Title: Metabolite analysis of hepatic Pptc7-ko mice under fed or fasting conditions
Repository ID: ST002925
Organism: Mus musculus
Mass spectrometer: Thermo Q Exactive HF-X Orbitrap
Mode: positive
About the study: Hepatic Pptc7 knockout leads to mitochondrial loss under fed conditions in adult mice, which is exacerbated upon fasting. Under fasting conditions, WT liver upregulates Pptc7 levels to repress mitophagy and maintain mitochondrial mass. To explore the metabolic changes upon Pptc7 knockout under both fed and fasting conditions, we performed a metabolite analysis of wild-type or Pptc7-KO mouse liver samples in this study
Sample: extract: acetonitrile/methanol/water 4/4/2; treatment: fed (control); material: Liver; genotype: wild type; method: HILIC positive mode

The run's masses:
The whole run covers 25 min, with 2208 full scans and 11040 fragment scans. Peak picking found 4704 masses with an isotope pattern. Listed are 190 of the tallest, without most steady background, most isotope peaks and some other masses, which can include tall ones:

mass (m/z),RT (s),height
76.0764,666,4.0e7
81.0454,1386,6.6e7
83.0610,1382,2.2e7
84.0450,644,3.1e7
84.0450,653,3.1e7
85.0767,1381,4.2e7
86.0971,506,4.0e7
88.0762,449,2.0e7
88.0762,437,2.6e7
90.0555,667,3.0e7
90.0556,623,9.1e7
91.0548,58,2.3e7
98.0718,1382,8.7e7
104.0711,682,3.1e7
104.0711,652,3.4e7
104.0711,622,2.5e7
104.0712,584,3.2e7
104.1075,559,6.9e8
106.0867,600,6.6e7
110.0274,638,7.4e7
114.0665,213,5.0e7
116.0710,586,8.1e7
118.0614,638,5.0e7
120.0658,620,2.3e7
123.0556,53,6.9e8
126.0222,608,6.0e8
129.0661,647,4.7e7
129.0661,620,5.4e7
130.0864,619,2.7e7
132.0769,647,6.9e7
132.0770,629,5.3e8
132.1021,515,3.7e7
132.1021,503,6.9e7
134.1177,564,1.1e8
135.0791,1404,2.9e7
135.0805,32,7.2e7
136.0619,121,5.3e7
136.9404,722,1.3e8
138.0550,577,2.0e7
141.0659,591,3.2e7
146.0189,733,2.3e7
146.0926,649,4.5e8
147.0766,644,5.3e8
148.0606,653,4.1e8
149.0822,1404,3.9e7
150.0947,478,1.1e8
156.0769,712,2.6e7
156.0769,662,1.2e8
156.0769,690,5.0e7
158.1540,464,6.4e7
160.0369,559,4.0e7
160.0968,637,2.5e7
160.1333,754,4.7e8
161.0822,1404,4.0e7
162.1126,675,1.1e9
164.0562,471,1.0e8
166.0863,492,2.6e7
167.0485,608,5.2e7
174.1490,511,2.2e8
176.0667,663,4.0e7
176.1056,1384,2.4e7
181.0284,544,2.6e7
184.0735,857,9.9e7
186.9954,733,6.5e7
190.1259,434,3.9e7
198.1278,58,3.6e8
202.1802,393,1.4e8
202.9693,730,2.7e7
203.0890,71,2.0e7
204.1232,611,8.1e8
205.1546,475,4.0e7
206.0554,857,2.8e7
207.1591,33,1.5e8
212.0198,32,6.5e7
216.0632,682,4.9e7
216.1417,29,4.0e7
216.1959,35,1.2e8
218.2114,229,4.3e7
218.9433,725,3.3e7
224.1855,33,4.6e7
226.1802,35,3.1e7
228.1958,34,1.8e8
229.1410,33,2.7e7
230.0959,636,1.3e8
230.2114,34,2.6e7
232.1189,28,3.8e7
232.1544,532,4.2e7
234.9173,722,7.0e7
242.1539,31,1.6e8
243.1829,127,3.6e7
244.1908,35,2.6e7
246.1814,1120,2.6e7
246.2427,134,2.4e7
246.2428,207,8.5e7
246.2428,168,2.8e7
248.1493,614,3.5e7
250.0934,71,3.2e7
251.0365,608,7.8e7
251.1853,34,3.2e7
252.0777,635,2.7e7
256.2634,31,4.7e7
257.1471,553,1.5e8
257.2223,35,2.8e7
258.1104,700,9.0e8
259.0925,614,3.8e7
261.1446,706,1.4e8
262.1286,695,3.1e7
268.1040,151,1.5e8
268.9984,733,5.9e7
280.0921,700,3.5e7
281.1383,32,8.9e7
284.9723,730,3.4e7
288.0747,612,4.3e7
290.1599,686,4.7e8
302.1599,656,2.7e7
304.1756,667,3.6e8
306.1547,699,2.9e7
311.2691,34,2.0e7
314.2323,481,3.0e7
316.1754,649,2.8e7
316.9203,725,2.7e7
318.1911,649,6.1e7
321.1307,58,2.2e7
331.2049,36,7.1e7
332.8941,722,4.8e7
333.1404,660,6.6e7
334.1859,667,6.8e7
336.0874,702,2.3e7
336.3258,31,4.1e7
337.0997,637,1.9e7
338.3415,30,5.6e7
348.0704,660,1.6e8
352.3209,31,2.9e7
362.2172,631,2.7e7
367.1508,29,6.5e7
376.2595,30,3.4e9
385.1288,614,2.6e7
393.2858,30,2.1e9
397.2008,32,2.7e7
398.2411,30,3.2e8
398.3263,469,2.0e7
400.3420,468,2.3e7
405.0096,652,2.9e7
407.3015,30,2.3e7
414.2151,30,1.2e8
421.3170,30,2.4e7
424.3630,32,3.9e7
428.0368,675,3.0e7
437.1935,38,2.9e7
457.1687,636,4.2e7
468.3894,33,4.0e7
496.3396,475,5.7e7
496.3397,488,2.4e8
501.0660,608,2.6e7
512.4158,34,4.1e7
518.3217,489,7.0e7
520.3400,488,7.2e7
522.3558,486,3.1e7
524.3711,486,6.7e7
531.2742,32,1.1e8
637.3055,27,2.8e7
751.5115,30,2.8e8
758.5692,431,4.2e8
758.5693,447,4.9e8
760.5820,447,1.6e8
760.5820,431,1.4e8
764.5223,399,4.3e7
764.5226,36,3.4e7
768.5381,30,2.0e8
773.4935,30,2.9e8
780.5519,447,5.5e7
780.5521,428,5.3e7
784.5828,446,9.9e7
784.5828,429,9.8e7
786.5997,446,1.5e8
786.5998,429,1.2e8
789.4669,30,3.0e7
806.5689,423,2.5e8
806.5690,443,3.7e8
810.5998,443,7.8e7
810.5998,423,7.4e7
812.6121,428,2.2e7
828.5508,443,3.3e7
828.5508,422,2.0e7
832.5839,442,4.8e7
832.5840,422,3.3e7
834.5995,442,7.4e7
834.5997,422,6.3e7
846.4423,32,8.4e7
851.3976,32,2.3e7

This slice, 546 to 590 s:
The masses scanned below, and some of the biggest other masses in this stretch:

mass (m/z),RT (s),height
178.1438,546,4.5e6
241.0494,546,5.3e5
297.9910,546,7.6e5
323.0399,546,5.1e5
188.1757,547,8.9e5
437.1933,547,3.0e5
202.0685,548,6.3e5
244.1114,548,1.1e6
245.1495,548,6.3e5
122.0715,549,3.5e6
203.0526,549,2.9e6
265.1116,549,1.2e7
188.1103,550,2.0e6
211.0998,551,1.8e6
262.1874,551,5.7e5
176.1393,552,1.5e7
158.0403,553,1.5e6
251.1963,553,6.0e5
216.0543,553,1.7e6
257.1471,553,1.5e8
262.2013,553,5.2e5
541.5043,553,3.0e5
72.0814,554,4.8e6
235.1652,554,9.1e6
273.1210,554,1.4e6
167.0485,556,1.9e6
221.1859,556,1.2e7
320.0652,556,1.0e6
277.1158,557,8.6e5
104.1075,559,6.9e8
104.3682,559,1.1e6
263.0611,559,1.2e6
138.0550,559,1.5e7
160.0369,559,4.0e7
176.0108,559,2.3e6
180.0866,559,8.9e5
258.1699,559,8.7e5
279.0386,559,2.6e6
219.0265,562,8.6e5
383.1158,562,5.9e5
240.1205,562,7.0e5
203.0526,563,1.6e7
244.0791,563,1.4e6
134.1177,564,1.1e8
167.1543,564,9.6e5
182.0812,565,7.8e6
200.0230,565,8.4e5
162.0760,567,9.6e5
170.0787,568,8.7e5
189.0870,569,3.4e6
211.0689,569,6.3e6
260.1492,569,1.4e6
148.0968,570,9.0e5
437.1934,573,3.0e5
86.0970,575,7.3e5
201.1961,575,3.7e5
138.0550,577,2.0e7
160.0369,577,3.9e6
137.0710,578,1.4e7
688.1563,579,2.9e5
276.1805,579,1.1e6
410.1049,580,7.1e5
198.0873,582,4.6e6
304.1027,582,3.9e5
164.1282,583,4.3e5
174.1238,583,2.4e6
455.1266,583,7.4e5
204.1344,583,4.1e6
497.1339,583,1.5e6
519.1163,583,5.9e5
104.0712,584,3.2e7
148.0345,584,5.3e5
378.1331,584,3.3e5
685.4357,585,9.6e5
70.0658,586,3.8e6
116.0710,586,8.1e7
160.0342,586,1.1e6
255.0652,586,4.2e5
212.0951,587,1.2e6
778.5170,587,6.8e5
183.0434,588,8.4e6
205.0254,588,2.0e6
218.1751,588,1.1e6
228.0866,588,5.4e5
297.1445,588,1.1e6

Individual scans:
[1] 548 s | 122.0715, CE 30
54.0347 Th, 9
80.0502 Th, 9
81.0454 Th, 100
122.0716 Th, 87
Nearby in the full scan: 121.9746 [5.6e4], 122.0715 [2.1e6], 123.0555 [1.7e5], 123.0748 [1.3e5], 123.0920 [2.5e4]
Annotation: The ion is C6H8N3+. (p = 1.00).
Fragment ions:
m/z 122.0716 C6H8N3+ precursor
m/z 81.0454 C4H5N2+ (C2H3N lost)
m/z 80.0502 C5H6N+ (CH2N2 lost)
m/z 54.0347 C3H4N+ (C3H4N2 lost)

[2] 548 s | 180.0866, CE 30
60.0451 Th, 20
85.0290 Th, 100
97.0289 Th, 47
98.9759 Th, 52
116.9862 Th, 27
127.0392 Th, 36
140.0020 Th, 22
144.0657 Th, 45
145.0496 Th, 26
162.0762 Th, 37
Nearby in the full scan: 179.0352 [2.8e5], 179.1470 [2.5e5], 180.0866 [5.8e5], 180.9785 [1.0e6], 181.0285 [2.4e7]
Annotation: The ion is C6H14NO5+. (p = 0.99).
Chance of each structure for C6H13NO5 [M+H]+:
Glucosamine, NC1C(O)OC(CO)C(O)C1O (12%)
2-amino-3,4,5,6-tetrahydroxyhexanal, NC(C=O)C(O)C(O)C(O)CO (10%)
Kanosamine, NC(C(O)C=O)C(O)C(O)CO (9%)
2-amino-6-(hydroxymethyl)oxane-3,4,5-triol, NC1OC(CO)C(O)C(O)C1O (8%)
not listed (61%)
Fragment ions:
m/z 162.0762 C6H12NO4+ (H2O lost)
m/z 145.0496 C6H9O4+ (H2O + NH3 lost)
m/z 144.0657 C6H10NO3+ (2 H2O lost)
m/z 127.0392 C6H7O3+ (2 H2O + NH3 lost)
m/z 97.0289 C5H5O2+
m/z 85.0290 C4H5O2+
m/z 60.0451 C2H6NO+

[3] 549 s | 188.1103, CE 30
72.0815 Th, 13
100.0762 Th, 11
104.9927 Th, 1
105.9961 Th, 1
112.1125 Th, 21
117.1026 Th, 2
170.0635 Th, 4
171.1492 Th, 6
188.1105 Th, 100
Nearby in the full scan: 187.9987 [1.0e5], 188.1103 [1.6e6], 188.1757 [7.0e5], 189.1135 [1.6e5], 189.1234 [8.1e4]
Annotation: Ion formula probably C9H18NOS+. (p = 0.76).
Fragment ions:
m/z 188.1105 C9H18NOS+ precursor
m/z 112.1125 C7H14N+ (C2H4OS lost)
m/z 100.0762 C5H10NO+ (C4H8S lost)
m/z 72.0815 C4H10N+

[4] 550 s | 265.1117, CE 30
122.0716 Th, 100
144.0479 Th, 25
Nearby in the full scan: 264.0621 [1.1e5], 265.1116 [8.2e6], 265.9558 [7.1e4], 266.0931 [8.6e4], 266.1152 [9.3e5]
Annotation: The ion is C12H17N4OS+. (p = 1.00). Class: Diazines.
Fragment ions:
m/z 144.0479 C6H10NOS+
m/z 122.0716 C6H8N3+

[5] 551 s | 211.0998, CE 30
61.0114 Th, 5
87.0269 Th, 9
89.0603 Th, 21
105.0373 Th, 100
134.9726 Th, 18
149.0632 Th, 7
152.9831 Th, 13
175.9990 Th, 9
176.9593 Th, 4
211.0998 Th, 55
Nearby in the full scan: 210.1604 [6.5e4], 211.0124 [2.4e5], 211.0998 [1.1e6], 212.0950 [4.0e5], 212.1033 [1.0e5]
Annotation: Ranked ion formulas (unconfirmed): C8H19O4S+, score 0.62. If right, neutral C8H18O4S, [M+H]+. Under C8H19O4S+: peaks explained: 149.0632 C6H13O2S+, 105.0373 C4H9OS+, 89.0603 C4H9O2+, 87.0269 C4H7S+, 61.0114 C2H5S+.

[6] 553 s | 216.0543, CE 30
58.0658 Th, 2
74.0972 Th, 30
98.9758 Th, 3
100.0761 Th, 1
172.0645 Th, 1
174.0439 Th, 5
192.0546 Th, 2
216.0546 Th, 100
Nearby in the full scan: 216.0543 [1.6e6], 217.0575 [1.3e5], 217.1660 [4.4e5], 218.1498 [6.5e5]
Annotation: Neutral losses: C2H2O to 174.0439. Fragments with one fitting formula: 74.0972 C4H12N+, 58.0658 C3H8N+.

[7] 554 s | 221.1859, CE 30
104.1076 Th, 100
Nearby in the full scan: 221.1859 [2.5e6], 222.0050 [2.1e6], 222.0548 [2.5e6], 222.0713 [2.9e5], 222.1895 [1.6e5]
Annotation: Ion formula probably C10H25N2O3+. This scan alone may not settle the call. (p = 0.69).
Fragment ions:
m/z 104.1076 C5H14NO+

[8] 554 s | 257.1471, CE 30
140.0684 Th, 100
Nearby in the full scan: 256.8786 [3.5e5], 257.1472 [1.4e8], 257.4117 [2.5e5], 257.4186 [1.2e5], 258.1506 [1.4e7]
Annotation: The ion is C10H22N2NaO4+. Another ion of the same compound would help confirm this. (p = 0.97).
Fragment ions:
m/z 140.0684 C5H11NNaO2+

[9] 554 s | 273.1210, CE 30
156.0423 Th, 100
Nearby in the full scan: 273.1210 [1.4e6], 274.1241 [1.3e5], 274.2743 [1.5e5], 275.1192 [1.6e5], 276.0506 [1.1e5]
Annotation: Appears at about the same time as scan 8, and together they fit one molecule, C10H22N2O4, as [M+Na]+ there and [M+K]+ here. That would make the ion C10H22KN2O4+.
Fragment ions:
m/z 156.0423 C5H11KNO2+

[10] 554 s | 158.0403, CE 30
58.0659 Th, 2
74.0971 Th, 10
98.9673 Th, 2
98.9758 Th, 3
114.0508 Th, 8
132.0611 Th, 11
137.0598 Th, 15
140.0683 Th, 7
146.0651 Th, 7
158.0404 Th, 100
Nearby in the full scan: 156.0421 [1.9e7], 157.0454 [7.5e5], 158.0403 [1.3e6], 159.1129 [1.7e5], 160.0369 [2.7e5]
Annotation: Neutral losses: CO2 to 114.0508, C3H9N to 98.9673.

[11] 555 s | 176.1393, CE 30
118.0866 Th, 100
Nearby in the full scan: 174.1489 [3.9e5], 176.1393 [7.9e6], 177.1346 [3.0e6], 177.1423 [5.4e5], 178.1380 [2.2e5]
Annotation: The ion is C7H18N3O2+. This scan alone may not settle the call. (p = 0.91).
Fragment ions:
m/z 118.0866 C5H12NO2+ (C2H6N2 lost)

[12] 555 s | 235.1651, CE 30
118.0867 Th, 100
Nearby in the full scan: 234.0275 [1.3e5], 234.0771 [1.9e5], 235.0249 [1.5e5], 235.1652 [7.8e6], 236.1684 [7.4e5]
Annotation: Appears at about the same time as scan 8, and together they fit one molecule, C10H22N2O4, as [M+Na]+ there and [M+H]+ here. The ion is then C10H23N2O4+.
Fragment ions:
m/z 118.0867 C5H12NO2+

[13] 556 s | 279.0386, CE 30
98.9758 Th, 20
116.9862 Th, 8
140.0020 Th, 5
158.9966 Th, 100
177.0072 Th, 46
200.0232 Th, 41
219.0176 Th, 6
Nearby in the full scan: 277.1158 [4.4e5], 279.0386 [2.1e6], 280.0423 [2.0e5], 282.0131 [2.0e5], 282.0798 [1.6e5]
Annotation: Likely metal adduct ion. (p = 0.91)

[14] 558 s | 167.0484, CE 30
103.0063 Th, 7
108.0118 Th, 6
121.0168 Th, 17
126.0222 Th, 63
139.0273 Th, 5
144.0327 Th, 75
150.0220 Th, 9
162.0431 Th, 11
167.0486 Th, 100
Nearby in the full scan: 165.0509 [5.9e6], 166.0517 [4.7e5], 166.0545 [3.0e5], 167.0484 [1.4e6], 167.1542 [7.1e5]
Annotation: Ion formula probably C4H11N2O3S+. The call may need more than this one scan.

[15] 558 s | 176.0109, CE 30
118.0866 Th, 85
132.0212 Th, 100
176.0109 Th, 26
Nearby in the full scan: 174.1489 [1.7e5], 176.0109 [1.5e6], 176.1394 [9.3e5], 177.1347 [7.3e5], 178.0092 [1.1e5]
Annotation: Likely formula C7H7NO2 ([M+K]+, ion C7H7KNO2+). Another ion of the same compound would help confirm this. (p = 0.83).
Fragment ions:
m/z 176.0109 C7H7KNO2+ precursor
m/z 132.0212 C6H7KN+ (CO2 lost)

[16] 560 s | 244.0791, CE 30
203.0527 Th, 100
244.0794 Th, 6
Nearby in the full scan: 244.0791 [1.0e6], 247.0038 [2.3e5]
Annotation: The ion is C8H15NNaO6+. Another ion of the same compound would help confirm this. (p = 0.91).
Fragment ions:
m/z 244.0794 C8H15NNaO6+ precursor
m/z 203.0527 C6H12NaO6+ (C2H3N lost)

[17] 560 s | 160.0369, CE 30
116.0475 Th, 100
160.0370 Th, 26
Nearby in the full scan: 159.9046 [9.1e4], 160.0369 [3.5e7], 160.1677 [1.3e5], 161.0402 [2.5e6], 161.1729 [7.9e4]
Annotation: Elutes with scan 15, and the two masses fit one molecule, C7H7NO2, as [M+K]+ there and [M+Na]+ here. That would make the ion C7H7NNaO2+.
Chance of each structure for C7H7NO2 [M+Na]+:
2-Pyridylacetic acid, O=C(O)Cc1ccccn1 (11%)
6-methylpyridine-2-carboxylic acid, Cc1cccc(C(=O)O)n1 (3%)
not listed (86%)
Fragment ions:
m/z 160.0370 C7H7NNaO2+ precursor
m/z 116.0475 C6H7NNa+ (CO2 lost)

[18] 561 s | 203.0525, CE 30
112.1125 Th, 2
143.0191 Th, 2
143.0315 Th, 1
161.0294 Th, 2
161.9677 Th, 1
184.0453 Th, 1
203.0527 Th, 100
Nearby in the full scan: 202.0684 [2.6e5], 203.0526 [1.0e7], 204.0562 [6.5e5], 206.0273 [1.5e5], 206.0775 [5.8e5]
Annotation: The ion is C6H12NaO6+. This scan alone may not settle the call.

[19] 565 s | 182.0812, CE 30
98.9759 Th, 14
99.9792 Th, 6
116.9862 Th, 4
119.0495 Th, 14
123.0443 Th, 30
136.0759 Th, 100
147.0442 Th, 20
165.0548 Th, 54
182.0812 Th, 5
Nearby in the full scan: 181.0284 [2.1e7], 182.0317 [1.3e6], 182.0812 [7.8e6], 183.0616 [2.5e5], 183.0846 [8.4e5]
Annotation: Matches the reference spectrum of Tyrosine. Formula C9H11NO3, ion [M+H]+, structure NC(Cc1ccc(O)cc1)C(=O)O.
Fragment ions:
m/z 182.0812 C9H12NO3+ precursor
m/z 165.0548 C9H9O3+ (NH3 lost)
m/z 147.0442 C9H7O2+ (H2O + NH3 lost)
m/z 136.0759 C8H10NO+ (CH2O2 lost)
m/z 123.0443 C7H7O2+ (C2H5NO lost)
m/z 119.0495 C8H7O+ (CH5NO2 lost)

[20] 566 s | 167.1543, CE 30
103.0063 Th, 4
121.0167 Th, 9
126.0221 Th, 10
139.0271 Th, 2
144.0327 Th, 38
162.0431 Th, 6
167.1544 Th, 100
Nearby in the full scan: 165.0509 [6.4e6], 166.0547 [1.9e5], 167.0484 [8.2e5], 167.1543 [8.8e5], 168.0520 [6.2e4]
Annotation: Ion formula probably C10H19N2+. The call may need more than this one scan. The spectrum may be mixed.

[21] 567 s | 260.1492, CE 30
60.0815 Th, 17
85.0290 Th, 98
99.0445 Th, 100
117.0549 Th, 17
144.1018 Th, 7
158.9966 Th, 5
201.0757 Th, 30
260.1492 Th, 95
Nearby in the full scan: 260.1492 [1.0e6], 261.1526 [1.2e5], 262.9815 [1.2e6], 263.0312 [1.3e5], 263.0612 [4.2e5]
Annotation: Fragments are those of a acylcarnitine. Mass fits CAR 5:1;O, C12H21NO5, as [M+H]+. Only the carbons, unsaturation and extra oxygens of the chain are known.
Fragment ions:
m/z 260.1492 C12H22NO5+ precursor
m/z 201.0757 C9H13O5+ (C3H9N lost)
m/z 144.1018 C7H14NO2+
m/z 117.0549 C5H9O3+
m/z 99.0445 C5H7O2+
m/z 85.0290 C4H5O2+
m/z 60.0815 C3H10N+

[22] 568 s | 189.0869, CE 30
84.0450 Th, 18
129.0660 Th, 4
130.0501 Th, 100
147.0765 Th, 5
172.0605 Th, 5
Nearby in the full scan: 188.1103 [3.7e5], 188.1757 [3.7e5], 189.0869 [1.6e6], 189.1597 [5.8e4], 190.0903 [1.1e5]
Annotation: [M+H]+, C7H12N2O4, CC(O)=NC(CCC(=N)O)C(=O)O, Aceglutamide [level 2] Isomers are not excluded.
Fragment ions:
m/z 172.0605 C7H10NO4+ (NH3 lost)
m/z 147.0765 C5H11N2O3+ (C2H2O lost)
m/z 130.0501 C5H8NO3+ (C2H5NO lost)
m/z 129.0660 C5H9N2O2+ (C2H4O2 lost)
m/z 84.0450 C4H6NO+

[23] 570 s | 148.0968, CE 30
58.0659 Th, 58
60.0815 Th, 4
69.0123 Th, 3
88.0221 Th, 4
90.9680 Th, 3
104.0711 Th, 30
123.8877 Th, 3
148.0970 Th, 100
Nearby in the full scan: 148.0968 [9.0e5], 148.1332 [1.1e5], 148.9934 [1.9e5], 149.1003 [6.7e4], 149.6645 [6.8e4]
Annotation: The ion is C6H14NO3+. (p = 1.00).
Fragment ions:
m/z 148.0970 C6H14NO3+ precursor
m/z 104.0711 C4H10NO2+ (C2H4O lost)
m/z 60.0815 C3H10N+ (C3H4O3 lost)
m/z 58.0659 C3H8N+ (C3H6O3 lost)

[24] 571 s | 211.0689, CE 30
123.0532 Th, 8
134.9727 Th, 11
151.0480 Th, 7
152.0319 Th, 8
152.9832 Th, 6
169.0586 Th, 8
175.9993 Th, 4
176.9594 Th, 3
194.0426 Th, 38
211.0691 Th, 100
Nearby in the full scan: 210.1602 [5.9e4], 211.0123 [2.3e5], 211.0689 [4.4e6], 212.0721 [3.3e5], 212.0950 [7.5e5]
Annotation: Appears at about the same time as scan 22, and the two masses fit one molecule, C7H12N2O4, as [M+H]+ there and [M+Na]+ here. Likely Aceglutamide, CC(=O)NC(CCC(N)=O)C(=O)O (C7H12N2O4, [M+Na]+). (p = 0.86).
Chance of each structure for C7H12N2O4 [M+Na]+:
Aceglutamide, CC(=O)NC(CCC(N)=O)C(=O)O (86%)
not listed (14%)
Fragment ions:
m/z 211.0691 C7H12N2NaO4+ precursor
m/z 194.0426 C7H9NNaO4+ (NH3 lost)
m/z 169.0586 C5H10N2NaO3+ (C2H2O lost)
m/z 152.0319 C5H7NNaO3+ (C2H5NO lost)
m/z 151.0480 C5H8N2NaO2+ (C2H4O2 lost)
m/z 123.0532 C4H8N2NaO+ (C3H4O3 lost)

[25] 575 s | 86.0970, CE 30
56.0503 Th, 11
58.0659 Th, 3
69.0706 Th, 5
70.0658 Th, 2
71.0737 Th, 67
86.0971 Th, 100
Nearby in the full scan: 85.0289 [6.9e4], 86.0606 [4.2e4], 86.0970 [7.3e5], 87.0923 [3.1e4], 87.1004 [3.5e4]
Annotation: Ion formula probably C5H12N+. (p = 0.84).
Chance of each structure:
n,n,n-trimethylethenaminium, C=C[N+](C)(C)C as [M]+ (17%)
diethyl(methanidylidene)azanium, [CH-]=[N+](CC)CC as [M+H]+ (7%)
N-ethenyl-N-methylethanamine, C=CN(C)CC as [M+H]+ (3%)
not listed (73%)
Fragment ions:
m/z 86.0971 C5H12N+ precursor
m/z 69.0706 C5H9+ (NH3 lost)
m/z 58.0659 C3H8N+ (C2H4 lost)
m/z 56.0503 C3H6N+ (C2H6 lost)

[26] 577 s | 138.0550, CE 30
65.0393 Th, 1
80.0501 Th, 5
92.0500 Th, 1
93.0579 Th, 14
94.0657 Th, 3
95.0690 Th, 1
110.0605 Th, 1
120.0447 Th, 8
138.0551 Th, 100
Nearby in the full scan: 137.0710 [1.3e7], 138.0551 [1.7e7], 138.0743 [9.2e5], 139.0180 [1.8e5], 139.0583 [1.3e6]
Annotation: [M+H]+, C7H7NO2, O=C(O)Cc1cccnc1, 3-Pyridylacetic acid [level 2].
Fragment ions:
m/z 138.0551 C7H8NO2+ precursor
m/z 120.0447 C7H6NO+ (H2O lost)
m/z 110.0605 C6H8NO+ (CO lost)
m/z 94.0657 C6H8N+ (CO2 lost)
m/z 93.0579 C6H7N+•
m/z 92.0500 C6H6N+ (CH2O2 lost)

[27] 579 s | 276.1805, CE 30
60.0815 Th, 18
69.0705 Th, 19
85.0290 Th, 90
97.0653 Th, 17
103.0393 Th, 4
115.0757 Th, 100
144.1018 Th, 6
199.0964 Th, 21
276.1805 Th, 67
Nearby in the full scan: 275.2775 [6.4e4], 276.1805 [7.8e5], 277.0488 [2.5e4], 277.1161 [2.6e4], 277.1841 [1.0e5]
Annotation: Lipid: CAR 6:0;O (C13H25NO5, [M+H]+).
Fragment ions:
m/z 276.1805 C13H26NO5+ precursor
m/z 199.0964 C10H15O4+
m/z 144.1018 C7H14NO2+
m/z 115.0757 C6H11O2+
m/z 103.0393 C4H7O3+
m/z 97.0653 C6H9O+
m/z 85.0290 C4H5O2+
m/z 69.0705 C5H9+
m/z 60.0815 C3H10N+

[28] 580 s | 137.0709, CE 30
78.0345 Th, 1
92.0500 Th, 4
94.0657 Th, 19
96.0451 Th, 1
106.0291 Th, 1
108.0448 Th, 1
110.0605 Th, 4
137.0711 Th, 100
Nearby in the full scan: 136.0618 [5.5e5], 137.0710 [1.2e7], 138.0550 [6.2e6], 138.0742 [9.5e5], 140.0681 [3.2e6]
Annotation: C7H9N2O, seen as [M]+. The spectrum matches 1-Methylnicotinamide, C[n+]1cccc(C(=N)O)c1 (MSI level 2). No standard was run, so an isomer is possible.
Fragment ions:
m/z 137.0711 C7H9N2O+ precursor
m/z 110.0605 C6H8NO+ (HCN lost)
m/z 108.0448 C6H6NO+ (CH3N lost)
m/z 96.0451 C5H6NO+ (C2H3N lost)
m/z 94.0657 C6H8N+ (HNCO lost)
m/z 92.0500 C6H6N+ (CH3NO lost)

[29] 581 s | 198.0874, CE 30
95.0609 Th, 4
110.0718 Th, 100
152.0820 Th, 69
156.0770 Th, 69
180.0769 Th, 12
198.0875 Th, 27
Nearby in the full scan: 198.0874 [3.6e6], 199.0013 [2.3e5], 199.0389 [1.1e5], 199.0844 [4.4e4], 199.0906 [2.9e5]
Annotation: [M+H]+ of N-Acetylhistidine (C8H11N3O3); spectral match. CC(=O)NC(Cc1cnc[nH]1)C(=O)O Isomers are not excluded.
Fragment ions:
m/z 198.0875 C8H12N3O3+ precursor
m/z 180.0769 C8H10N3O2+ (H2O lost)
m/z 156.0770 C6H10N3O2+ (C2H2O lost)
m/z 152.0820 C7H10N3O+ (CH2O2 lost)
m/z 110.0718 C5H8N3+ histidine immonium
m/z 95.0609 C5H7N2+

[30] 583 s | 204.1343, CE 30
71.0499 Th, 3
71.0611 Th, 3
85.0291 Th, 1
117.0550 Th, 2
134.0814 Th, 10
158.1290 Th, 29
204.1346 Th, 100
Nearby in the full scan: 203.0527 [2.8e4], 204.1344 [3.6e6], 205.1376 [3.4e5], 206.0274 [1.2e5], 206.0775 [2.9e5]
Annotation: Likely formula C8H17N3O3 ([M+H]+, ion C8H18N3O3+). (p = 0.97).
Chance of each structure for C8H17N3O3 [M+H]+:
CN=C(NC)NCCCC(O)C(=O)O (in silico) (22%)
not listed (78%)
Fragment ions:
m/z 204.1346 C8H18N3O3+ precursor
m/z 158.1290 C7H16N3O+ (CH2O2 lost)
m/z 134.0814 C5H12NO3+ (C3H6N2 lost)
m/z 117.0550 C5H9O3+ (C3H9N3 lost)
m/z 71.0611 C3H7N2+
m/z 71.0499 C4H7O+

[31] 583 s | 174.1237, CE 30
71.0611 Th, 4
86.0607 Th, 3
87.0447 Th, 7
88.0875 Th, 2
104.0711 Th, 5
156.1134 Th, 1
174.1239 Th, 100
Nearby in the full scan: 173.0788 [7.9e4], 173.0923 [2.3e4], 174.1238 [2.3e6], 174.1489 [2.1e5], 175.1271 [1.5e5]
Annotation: Likely formula C7H15N3O2 ([M+H]+, ion C7H16N3O2+). (p = 0.92).
Chance of each structure for C7H15N3O2 [M+H]+:
4-[[amino(dimethylamino)methylidene]amino]butanoic acid, CN(C)C(N)=NCCCC(=O)O (14%)
not listed (86%)
Fragment ions:
m/z 174.1239 C7H16N3O2+ precursor
m/z 156.1134 C7H14N3O+ (H2O lost)
m/z 104.0711 C4H10NO2+ (C3H6N2 lost)
m/z 88.0875 C3H10N3+ (C4H6O2 lost)
m/z 87.0447 C4H7O2+ (C3H9N3 lost)
m/z 86.0607 C4H8NO+ (C3H8N2O lost)
m/z 71.0611 C3H7N2+

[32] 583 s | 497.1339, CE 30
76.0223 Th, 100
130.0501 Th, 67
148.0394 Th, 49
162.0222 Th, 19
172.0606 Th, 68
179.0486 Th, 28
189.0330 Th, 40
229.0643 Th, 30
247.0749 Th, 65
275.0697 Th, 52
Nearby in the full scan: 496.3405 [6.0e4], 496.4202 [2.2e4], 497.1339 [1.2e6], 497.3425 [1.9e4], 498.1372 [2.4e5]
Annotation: Likely formula C20H24N4O9S ([M+H]+, ion C20H25N4O9S+). (p = 0.78).
Chance of each structure for C20H24N4O9S [M+H]+:
CC(=O)NC(CCC(=O)NC(CSC(=O)c1ccccc1NC=O)C(=O)NCC(=O)O)C(=O)O (in silico) (10%)
not listed (90%)
Fragment ions:
m/z 275.0697 C10H15N2O5S+
m/z 189.0330 C6H9N2O3S+
m/z 179.0486 C5H11N2O3S+
m/z 172.0606 C7H10NO4+
m/z 162.0222 C5H8NO3S+
m/z 148.0394 C8H6NO2+
m/z 130.0501 C5H8NO3+
m/z 76.0223 C2H6NS+

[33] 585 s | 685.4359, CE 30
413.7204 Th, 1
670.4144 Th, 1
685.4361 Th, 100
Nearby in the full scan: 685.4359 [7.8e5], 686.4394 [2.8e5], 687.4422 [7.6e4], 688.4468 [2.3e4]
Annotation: Likely Tris(2,4-di-tert-butylphenyl)phosphate, CC(C)(C)c1ccc(OP(=O)(Oc2ccc(C(C)(C)C)cc2C(C)(C)C)Oc2ccc(C(C)(C)C)cc2C(C)(C)C)c(C(C)(C)C)c1 (C42H63O4P, [M+Na]+). (p = 0.80). Class: Organic phosphoric acids and derivatives. Another ion of the same compound would help confirm this.
Fragment ions:
m/z 685.4361 C42H63NaO4P+ precursor
m/z 670.4144 C41H60NaO4P+•

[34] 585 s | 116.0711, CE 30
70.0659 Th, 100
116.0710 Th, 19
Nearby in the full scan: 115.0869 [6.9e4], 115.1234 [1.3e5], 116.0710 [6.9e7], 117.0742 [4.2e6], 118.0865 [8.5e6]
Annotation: Proline, O=C(O)C1CCCN1; C5H9NO2, [M+H]+. No standard was run. (p = 0.90). Class: Carboxylic acids and derivatives. This scan alone may not settle the call.
Chance of each structure for C5H9NO2 [M+H]+:
Proline, O=C(O)C1CCCN1 (90%)
not listed (10%)
Fragment ions:
m/z 116.0710 C5H10NO2+ precursor
m/z 70.0659 C4H8N+ pyrrolinium (proline/pyrrolidine immonium)

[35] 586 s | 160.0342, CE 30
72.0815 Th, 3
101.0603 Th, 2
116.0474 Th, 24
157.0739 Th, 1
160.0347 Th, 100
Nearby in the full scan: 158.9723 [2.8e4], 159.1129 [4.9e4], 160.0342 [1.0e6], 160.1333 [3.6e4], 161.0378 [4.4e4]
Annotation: Comes out with scan 34, and the two masses fit one molecule, C5H9NO2, as [M+H]+ there and [M+2Na-H]+ here. Going by this scan only: No annotation.

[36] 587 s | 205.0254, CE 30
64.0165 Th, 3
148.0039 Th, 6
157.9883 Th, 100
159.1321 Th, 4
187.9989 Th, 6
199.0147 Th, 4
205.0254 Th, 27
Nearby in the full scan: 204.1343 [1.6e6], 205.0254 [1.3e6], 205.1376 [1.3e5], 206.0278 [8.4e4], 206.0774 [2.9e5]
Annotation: Tentatively 2-[(2-aminoacetyl)amino]ethanesulfonic acid, NCC(=O)NCCS(=O)(=O)O (C4H10N2O4S, [M+Na]+). (p = 0.70).
Chance of each structure for C4H10N2O4S [M+Na]+:
2-[(2-aminoacetyl)amino]ethanesulfonic acid, NCC(=O)NCCS(=O)(=O)O (70%)
not listed (30%)
Fragment ions:
m/z 205.0254 C4H10N2NaO4S+ precursor
m/z 187.9989 C4H7NNaO4S+ (NH3 lost)
m/z 157.9883 C3H5NNaO3S+ (CH5NO lost)
m/z 148.0039 C2H7NNaO3S+ (C2H3NO lost)

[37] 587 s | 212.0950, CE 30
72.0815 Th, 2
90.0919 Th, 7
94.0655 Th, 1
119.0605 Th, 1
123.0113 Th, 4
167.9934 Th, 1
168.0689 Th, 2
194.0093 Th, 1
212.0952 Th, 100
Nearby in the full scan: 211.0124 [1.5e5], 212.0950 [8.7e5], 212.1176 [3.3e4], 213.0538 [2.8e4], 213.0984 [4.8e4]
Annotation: The ion is C7H18NO4S+. (p = 1.00).
Fragment ions:
m/z 212.0952 C7H18NO4S+ precursor
m/z 168.0689 C5H14NO3S+ (C2H4O lost)
m/z 123.0113 C3H7O3S+ (C4H11NO lost)
m/z 94.0655 C6H8N+
m/z 90.0919 C4H12NO+
m/z 72.0815 C4H10N+

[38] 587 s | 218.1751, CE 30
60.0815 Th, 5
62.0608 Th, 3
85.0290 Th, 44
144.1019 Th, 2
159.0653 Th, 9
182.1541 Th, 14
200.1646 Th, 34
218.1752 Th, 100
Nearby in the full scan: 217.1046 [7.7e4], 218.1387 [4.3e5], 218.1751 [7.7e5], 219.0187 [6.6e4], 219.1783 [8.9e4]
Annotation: Tentatively 9-(2-hydroxyethylamino)nonanoic acid, O=C(O)CCCCCCCCNCCO (C11H23NO3, [M+H]+). (p = 0.55).
Chance of each structure for C11H23NO3 [M+H]+:
9-(2-hydroxyethylamino)nonanoic acid, O=C(O)CCCCCCCCNCCO (55%)
8-(3-hydroxypropylamino)octanoic acid, O=C(O)CCCCCCCNCCCO (4%)
8-(2-hydroxyethylamino)nonanoic acid, CC(CCCCCCC(=O)O)NCCO (4%)
not listed (37%)
Fragment ions:
m/z 218.1752 C11H24NO3+ precursor
m/z 200.1646 C11H22NO2+ (H2O lost)
m/z 182.1541 C11H20NO+ (2 H2O lost)
m/z 85.0290 C4H5O2+
m/z 62.0608 C2H8NO+
m/z 60.0815 C3H10N+

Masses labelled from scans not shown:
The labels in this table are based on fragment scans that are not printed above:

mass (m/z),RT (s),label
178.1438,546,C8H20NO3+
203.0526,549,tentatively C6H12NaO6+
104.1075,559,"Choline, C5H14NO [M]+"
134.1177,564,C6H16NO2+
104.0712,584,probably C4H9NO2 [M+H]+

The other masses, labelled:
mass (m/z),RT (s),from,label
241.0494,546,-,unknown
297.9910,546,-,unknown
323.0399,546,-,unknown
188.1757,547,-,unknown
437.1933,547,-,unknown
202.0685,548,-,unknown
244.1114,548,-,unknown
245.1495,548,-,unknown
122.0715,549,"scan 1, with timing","C6H8N3+, probably an in-source fragment of the molecule that gives 265.1116 (C12H17N4OS+)"
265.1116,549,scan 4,C12H17N4OS+
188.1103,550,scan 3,tentatively C9H18NOS+
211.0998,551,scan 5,unknown
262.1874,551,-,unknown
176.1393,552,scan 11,probably C7H18N3O2+
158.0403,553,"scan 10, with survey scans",probably an isotope peak of 156.0421
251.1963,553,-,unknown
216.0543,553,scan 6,unknown
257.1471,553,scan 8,"probably C10H22N2NaO4+, which with 235.1652 and 273.1210 fits [M+Na]+ of C10H22N2O4"
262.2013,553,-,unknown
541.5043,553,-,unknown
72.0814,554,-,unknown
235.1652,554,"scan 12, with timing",probably [M+H]+ of the molecule that gives 257.1471 (C10H22N2O4)
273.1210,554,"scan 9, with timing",probably [M+K]+ of the molecule that gives 257.1471 (C10H22N2O4)
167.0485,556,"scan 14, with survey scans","probably an isotope peak of 165.0509, and not the ion that its scan alone suggests"
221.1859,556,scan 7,tentatively C10H25N2O3+
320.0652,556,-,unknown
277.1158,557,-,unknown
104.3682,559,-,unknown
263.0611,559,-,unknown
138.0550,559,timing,probably [M+H]+ of the molecule that gives 160.0369 (C7H7NO2)
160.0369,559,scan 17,probably C7H7NO2 [M+Na]+
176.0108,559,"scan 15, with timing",probably [M+K]+ of the molecule that gives 160.0369 (C7H7NO2)
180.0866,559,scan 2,C6H14NO5+
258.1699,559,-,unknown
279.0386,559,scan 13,probably a metal adduct ion
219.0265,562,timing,probably [M+K]+ of the molecule that gives 203.0526 (C6H12O6)
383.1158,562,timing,probably [2M+Na]+ of the molecule that gives 203.0526 (C6H12O6)
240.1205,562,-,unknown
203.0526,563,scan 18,"probably C6H12NaO6+, which with 219.0265 and 383.1158 fits [M+Na]+ of C6H12O6"
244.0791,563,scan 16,probably C8H15NNaO6+
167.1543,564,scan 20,tentatively C10H19N2+ (the spectrum may be mixed)
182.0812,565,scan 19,"putatively Tyrosine, C9H11NO3 [M+H]+"
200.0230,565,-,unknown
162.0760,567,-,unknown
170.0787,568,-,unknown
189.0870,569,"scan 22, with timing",probably [M+H]+ of the molecule that gives 211.0689 (likely Aceglutamide)
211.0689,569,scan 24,"likely Aceglutamide, C7H12N2O4 [M+Na]+"
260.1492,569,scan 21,"CAR 5:1;O, C12H21NO5 [M+H]+"
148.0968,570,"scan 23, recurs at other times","C6H14NO3+ (perhaps background, or a peak's tail)"
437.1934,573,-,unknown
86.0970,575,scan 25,tentatively C5H12N+
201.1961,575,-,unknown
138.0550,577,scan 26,"putatively 3-Pyridylacetic acid, C7H7NO2 [M+H]+"
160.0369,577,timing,probably [M+Na]+ of the molecule that gives 138.0550 (putatively 3-Pyridylacetic acid)
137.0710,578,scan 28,"putatively 1-Methylnicotinamide, C7H9N2O [M]+"
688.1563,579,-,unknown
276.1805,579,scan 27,"CAR 6:0;O, C13H25NO5 [M+H]+"
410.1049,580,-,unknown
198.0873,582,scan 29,"putatively N-Acetylhistidine, C8H11N3O3 [M+H]+"
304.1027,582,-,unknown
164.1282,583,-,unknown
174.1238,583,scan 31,probably C7H15N3O2 [M+H]+
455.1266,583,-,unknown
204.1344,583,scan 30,probably C8H17N3O3 [M+H]+
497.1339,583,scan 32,probably C20H24N4O9S [M+H]+
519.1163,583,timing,probably [M+Na]+ of the molecule that gives 497.1339 (C20H24N4O9S)
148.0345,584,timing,probably [M+2Na-H]+ of the molecule that gives 104.0712 (C4H9NO2)
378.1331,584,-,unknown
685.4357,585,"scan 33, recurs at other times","likely Tris(2,4-di-tert-butylphenyl)phosphate, C42H63O4P [M+Na]+, usually a lab contaminant (perhaps background, or a peak's tail)"
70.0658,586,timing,probably an in-source fragment of the molecule that gives 116.0710 (likely Proline)
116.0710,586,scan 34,"likely Proline, C5H9NO2 [M+H]+"
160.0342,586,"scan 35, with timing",probably [M+2Na-H]+ of the molecule that gives 116.0710 (likely Proline)
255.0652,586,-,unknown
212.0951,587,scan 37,C7H18NO4S+
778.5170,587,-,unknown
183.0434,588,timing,probably [M+H]+ of the molecule that gives 205.0254 (tentatively 2-[(2-aminoacetyl)amino]ethanesulfonic acid)
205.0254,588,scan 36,"tentatively 2-[(2-aminoacetyl)amino]ethanesulfonic acid, C4H10N2O4S [M+Na]+"
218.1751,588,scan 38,"tentatively 9-(2-hydroxyethylamino)nonanoic acid, C11H23NO3 [M+H]+"
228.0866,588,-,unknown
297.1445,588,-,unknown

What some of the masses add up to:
- At 553 s, 3 masses probably come from one molecule, C10H22N2O4: 257.1471 [M+Na]+, 235.1652 [M+H]+ and 273.1210 [M+K]+.
- At 559 s, 3 masses probably come from one molecule, C7H7NO2: 160.0369 [M+Na]+, 138.0550 [M+H]+ and 176.0108 [M+K]+.
- At 563 s, 3 masses probably come from one molecule, C6H12O6: 203.0526 [M+Na]+, 219.0265 [M+K]+ and 383.1158 [2M+Na]+.
- At 569 s, 2 masses probably come from one molecule, likely Aceglutamide (C7H12N2O4): 211.0689 [M+Na]+ and 189.0870 [M+H]+.
- At 577 s, 2 masses probably come from one molecule, putatively 3-Pyridylacetic acid (C7H7NO2): 138.0550 [M+H]+ and 160.0369 [M+Na]+.
- At 583 s, 2 masses probably come from one molecule, C20H24N4O9S: 497.1339 [M+H]+ and 519.1163 [M+Na]+.
- At 584 s, 2 masses probably come from one molecule, C4H9NO2: 104.0712 [M+H]+ and 148.0345 [M+2Na-H]+.
- At 586 s, 3 masses probably come from one molecule, likely Proline (C5H9NO2): 116.0710 [M+H]+, 160.0342 [M+2Na-H]+ and 70.0658 fragment.
- At 588 s, 2 masses probably come from one molecule, tentatively 2-[(2-aminoacetyl)amino]ethanesulfonic acid (C4H10N2O4S): 205.0254 [M+Na]+ and 183.0434 [M+H]+.